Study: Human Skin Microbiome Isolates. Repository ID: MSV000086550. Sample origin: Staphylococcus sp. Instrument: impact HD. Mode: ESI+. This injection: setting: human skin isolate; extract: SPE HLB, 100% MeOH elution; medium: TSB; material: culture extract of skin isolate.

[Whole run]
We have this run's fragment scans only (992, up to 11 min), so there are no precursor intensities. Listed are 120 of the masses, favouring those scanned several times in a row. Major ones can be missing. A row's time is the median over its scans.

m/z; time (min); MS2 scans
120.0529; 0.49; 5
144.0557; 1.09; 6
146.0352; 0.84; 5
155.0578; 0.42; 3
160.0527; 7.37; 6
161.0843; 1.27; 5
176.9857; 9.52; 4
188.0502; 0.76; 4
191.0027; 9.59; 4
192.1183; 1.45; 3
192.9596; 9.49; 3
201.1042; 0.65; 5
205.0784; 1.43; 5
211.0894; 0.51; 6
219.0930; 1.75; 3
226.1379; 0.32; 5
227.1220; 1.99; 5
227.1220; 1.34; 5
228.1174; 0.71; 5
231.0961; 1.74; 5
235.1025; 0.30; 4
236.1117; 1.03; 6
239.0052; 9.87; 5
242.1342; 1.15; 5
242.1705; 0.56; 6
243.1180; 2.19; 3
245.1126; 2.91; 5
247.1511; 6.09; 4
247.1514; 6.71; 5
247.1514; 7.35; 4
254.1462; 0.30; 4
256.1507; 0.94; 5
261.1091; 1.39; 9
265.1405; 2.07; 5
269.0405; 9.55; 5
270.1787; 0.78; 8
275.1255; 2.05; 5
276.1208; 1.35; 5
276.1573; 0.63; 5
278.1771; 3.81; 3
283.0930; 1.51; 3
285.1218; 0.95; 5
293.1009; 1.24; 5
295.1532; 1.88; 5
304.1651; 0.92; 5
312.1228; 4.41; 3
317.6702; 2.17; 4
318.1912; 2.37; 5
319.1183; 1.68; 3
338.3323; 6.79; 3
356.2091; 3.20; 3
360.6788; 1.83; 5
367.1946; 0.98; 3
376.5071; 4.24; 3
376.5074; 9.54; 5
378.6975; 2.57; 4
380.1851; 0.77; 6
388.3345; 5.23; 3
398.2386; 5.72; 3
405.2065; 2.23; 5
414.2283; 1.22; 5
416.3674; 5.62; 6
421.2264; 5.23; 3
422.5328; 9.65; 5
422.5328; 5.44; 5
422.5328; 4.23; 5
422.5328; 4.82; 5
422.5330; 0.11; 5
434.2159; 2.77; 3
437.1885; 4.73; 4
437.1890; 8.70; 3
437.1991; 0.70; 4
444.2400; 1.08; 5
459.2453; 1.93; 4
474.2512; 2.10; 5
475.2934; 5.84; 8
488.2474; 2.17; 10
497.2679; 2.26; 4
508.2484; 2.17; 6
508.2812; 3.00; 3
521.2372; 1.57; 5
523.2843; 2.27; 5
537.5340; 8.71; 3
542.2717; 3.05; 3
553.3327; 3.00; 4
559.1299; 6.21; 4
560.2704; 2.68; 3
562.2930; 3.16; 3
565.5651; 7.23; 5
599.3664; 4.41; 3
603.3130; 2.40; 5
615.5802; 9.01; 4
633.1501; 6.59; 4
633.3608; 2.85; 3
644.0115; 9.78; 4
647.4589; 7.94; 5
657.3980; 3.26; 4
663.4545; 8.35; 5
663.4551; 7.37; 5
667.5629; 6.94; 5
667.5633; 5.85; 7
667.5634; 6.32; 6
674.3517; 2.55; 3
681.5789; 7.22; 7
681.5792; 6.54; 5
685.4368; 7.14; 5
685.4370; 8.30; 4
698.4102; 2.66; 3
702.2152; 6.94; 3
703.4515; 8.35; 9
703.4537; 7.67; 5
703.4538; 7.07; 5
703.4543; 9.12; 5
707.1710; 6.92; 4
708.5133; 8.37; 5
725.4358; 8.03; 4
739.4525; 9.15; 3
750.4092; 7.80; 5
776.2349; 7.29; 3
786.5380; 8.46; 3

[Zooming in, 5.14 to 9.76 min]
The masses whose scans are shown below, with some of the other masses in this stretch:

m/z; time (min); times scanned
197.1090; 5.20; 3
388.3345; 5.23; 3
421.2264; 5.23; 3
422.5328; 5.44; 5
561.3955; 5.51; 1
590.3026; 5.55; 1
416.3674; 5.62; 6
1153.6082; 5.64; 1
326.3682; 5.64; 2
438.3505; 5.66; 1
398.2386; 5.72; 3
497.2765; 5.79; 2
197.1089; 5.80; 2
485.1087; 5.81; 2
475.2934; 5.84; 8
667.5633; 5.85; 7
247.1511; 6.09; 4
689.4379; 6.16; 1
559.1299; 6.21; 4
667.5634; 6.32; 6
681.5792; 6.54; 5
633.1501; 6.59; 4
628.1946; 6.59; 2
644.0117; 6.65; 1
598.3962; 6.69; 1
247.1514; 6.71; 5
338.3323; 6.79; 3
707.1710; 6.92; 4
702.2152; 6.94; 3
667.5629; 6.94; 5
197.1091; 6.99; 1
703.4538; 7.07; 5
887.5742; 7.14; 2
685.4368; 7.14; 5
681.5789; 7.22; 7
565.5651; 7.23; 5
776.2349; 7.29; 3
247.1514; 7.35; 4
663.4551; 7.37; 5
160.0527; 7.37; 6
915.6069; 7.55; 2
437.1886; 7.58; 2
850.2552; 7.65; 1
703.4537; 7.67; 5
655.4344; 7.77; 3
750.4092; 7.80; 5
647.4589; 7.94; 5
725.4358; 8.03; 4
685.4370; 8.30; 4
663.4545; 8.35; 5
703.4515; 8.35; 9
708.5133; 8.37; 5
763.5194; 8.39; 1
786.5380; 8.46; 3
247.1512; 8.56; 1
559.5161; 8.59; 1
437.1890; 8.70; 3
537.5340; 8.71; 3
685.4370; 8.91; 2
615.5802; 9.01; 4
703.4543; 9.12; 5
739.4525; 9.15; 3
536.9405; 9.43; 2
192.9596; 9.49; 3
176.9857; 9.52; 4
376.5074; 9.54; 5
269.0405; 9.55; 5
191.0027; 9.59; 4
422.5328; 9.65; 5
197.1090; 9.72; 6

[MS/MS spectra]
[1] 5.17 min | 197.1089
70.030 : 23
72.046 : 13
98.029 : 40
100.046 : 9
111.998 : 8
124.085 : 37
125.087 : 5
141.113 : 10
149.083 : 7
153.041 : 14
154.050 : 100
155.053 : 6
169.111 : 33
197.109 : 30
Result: Formula: undetermined. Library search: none.

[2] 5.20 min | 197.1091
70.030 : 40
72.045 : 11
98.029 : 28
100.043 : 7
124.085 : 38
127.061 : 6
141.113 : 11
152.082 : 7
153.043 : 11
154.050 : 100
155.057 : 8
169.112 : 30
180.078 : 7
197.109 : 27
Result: Formula: undetermined. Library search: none.

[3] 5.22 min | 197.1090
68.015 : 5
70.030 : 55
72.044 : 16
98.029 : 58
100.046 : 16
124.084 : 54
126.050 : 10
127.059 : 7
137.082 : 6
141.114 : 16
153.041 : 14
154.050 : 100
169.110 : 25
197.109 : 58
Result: Formula: undetermined. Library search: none.

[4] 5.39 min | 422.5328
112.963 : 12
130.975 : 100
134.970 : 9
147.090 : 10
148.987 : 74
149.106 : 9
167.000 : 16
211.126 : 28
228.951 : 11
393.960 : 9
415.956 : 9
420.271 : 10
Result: Reads as inorganic or metal-containing ion.

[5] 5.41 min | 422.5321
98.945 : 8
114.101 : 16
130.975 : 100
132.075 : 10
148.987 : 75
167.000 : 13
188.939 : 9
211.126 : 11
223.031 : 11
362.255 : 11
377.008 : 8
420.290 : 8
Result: Reads as inorganic or metal-containing ion.

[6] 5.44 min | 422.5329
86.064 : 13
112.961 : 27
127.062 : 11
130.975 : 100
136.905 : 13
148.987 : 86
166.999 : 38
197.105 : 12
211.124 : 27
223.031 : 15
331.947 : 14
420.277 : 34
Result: Reads as inorganic or metal-containing ion.

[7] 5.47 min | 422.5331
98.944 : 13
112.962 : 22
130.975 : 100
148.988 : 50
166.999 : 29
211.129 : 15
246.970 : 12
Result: Reads as inorganic or metal-containing ion.

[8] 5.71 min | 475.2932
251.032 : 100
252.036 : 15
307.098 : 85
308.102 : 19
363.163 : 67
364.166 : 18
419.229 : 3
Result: Tentative composition C26H35N8O+. This ion alone may not settle the call. Much of the strong signal is not assigned to this ion.

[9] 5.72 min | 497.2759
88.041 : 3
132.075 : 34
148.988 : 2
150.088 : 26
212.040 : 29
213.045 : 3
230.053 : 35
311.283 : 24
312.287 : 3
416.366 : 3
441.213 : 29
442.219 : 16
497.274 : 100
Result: Tentative composition C27H37N4O5+. A better scan would help confirm this.

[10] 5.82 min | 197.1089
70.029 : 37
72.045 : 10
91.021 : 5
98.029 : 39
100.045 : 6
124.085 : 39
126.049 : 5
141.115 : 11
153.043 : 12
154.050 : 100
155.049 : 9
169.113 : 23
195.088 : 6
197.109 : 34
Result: Mass differences fit CO to 169.113. Formula: undetermined. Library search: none.

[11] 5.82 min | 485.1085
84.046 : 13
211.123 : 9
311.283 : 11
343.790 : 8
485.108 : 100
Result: Reads as siloxane background ion. A better scan would help confirm this.

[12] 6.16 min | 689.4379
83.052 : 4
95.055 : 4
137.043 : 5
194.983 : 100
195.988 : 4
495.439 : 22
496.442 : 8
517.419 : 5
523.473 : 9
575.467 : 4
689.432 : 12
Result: Tentative composition C34H67NaO10P+.
Assigned peaks:
523.473: C33H63O4+
689.432: precursor

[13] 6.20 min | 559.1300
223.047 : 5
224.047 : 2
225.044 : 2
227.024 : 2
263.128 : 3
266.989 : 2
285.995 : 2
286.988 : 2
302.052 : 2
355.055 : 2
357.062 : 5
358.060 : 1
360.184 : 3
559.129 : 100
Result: Tentative composition C26H25ClN6NaO3S+. A better scan would help confirm this.
Possible structures for C26H25ClN6O3S [M+Na]+ (probability):
N#CCCN(C1CCCC1)S(=O)(=O)c1ccc(Nc2ncc3c(n2)-c2ccc(Cl)cc2NC(=O)C3)cc1: 8%
[C-]#[N+]CCN(C1CCCC1)S(=O)(=O)c1ccc(Nc2ncc3c(n2)-c2ccc(Cl)cc2NC(=O)C3)cc1: 3%
none of these: 89%
Assigned peaks:
223.047: C6H9ClN6Na+
266.989: C12H8ClO3S+
358.060: C20H14ClNNaO2+
360.184: C23H24N2O2+•
559.129: precursor

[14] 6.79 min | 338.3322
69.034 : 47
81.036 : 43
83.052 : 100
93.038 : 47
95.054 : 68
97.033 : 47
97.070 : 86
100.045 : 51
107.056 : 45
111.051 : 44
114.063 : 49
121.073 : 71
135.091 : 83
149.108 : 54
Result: By mass alone: 69.034 C4H5O+. Formula: undetermined. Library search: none.

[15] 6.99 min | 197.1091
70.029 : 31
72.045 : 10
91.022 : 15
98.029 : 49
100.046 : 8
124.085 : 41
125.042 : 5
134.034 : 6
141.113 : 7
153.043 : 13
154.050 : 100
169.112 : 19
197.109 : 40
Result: Formula: undetermined. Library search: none.

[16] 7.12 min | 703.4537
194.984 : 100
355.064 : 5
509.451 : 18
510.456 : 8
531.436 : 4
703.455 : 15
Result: Tentative composition C35H69NaO10P+.

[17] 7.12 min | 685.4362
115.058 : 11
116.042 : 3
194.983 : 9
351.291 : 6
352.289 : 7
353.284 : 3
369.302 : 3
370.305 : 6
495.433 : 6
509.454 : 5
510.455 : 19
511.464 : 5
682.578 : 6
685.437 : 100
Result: The ion is C42H63NaO4P+. This ion alone may not settle the call.

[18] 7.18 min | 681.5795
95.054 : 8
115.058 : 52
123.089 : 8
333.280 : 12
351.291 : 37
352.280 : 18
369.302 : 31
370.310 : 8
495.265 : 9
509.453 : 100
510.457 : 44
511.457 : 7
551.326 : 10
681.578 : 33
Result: Tentative composition C40H77N2O6+. This spectrum alone may not be enough to confirm it.

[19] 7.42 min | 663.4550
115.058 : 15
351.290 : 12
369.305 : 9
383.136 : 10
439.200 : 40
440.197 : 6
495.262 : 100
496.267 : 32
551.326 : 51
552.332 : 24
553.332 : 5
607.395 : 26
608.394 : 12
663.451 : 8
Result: The ion is C42H64O4P+. A better scan would help confirm this.

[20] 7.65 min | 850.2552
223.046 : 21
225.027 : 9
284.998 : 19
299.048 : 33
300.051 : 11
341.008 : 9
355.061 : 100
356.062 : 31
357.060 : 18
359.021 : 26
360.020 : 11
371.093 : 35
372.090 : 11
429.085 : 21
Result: Tentative composition C42H44NO18+. This ion alone may not settle the call.

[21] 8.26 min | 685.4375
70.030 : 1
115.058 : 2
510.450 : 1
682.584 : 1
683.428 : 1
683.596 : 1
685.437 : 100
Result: The ion is C42H63NaO4P+. This ion alone may not settle the call.

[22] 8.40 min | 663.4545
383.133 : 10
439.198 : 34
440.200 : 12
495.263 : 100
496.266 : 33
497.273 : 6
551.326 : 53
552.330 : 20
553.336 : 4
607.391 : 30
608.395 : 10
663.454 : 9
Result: The ion is C42H64O4P+. A better scan would help confirm this.

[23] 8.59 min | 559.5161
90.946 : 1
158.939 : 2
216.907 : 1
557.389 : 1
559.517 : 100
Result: Reads as inorganic or metal-containing ion.

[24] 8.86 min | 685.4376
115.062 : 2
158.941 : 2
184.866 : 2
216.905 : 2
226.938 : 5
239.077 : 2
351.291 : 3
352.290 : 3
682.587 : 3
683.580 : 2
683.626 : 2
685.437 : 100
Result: The ion is C42H63NaO4P+. This ion alone may not settle the call.

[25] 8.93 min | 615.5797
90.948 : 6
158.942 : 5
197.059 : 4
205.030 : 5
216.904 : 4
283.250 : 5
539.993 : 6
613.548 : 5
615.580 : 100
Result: Tentative composition C38H76N2NaO2+. A better scan would help confirm this.

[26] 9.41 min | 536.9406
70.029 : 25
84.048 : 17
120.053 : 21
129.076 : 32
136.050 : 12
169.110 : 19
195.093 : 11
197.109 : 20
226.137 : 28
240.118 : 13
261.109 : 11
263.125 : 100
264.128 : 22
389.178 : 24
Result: By mass alone: 136.050 C6H6N3O+, 70.029 C3H4NO+. Formula: undetermined. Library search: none.

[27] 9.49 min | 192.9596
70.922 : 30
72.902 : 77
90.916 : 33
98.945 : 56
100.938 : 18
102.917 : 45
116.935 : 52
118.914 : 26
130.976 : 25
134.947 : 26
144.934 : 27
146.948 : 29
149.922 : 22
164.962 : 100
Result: Reads as inorganic or metal-containing ion.

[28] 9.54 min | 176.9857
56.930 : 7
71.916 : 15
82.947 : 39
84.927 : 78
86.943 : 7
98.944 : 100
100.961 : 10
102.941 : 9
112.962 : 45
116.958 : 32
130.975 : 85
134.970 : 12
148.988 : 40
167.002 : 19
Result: Reads as inorganic or metal-containing ion.

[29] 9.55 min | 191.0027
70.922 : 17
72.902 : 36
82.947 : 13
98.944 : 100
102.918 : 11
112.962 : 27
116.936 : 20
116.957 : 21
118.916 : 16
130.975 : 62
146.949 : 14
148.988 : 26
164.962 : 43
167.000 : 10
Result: Reads as inorganic or metal-containing ion.

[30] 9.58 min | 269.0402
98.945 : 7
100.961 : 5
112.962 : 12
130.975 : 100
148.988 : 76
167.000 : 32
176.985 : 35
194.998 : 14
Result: Reads as inorganic or metal-containing ion.

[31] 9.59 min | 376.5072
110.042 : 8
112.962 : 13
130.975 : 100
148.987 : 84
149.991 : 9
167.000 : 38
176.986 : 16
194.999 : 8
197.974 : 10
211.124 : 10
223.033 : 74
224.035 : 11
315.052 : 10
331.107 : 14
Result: Reads as inorganic or metal-containing ion. A better scan would help confirm this.

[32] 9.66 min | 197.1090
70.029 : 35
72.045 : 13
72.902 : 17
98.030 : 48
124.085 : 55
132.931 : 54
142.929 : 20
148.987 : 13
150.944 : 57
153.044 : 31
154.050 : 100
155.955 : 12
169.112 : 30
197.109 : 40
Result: Reads as inorganic or metal-containing ion. A better scan would help confirm this.

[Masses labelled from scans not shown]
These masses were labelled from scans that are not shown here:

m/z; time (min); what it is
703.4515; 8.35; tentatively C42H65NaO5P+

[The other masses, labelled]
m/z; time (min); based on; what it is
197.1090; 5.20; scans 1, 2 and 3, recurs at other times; unassigned (perhaps background, or a peak's tail)
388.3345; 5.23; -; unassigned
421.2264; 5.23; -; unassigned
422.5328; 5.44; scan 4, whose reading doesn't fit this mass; unassigned
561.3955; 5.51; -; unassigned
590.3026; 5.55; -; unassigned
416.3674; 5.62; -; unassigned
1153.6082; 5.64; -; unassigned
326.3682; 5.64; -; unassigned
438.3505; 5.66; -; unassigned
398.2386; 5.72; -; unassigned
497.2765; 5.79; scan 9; tentatively C27H37N4O5+
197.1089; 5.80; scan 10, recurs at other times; unassigned (perhaps background, or a peak's tail)
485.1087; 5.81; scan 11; probably a siloxane background ion
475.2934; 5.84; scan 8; tentatively C26H35N8O+ (the spectrum may be mixed)
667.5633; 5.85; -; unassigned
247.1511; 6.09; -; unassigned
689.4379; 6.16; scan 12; tentatively C34H67NaO10P+
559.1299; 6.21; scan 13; tentatively C26H25ClN6NaO3S+
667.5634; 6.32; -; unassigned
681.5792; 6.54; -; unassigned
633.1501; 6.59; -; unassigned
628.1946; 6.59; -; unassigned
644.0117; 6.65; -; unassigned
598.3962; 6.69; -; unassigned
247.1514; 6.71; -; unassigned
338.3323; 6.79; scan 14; unassigned
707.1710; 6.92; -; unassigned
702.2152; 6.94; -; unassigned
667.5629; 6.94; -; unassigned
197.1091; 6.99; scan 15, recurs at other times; unassigned (perhaps background, or a peak's tail)
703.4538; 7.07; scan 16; tentatively C35H69NaO10P+
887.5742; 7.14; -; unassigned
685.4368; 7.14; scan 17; probably C42H63NaO4P+
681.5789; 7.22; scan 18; tentatively C40H77N2O6+
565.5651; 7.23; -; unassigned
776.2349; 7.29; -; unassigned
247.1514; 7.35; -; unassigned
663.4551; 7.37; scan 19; probably C42H64O4P+
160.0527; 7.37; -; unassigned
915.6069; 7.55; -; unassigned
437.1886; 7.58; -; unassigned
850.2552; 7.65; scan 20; tentatively C42H44NO18+
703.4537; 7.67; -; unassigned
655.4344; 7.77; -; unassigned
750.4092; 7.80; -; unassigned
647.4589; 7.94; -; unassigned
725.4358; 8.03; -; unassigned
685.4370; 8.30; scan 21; probably C42H63NaO4P+
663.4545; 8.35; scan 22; probably C42H64O4P+
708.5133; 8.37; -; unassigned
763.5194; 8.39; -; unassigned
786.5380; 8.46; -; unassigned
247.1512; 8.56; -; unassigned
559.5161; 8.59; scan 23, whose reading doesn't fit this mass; unassigned
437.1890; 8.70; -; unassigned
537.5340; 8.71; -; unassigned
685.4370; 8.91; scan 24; probably C42H63NaO4P+
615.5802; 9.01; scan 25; tentatively C38H76N2NaO2+
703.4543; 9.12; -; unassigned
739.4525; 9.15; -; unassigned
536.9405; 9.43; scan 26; unassigned
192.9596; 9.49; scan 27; probably an inorganic or metal-containing ion
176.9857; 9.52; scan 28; probably an inorganic or metal-containing ion
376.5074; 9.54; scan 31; probably an inorganic or metal-containing ion
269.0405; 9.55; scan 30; probably an inorganic or metal-containing ion
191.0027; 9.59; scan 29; probably an inorganic or metal-containing ion
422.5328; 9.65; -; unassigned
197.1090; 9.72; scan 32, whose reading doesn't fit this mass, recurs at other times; unassigned (perhaps background, or a peak's tail)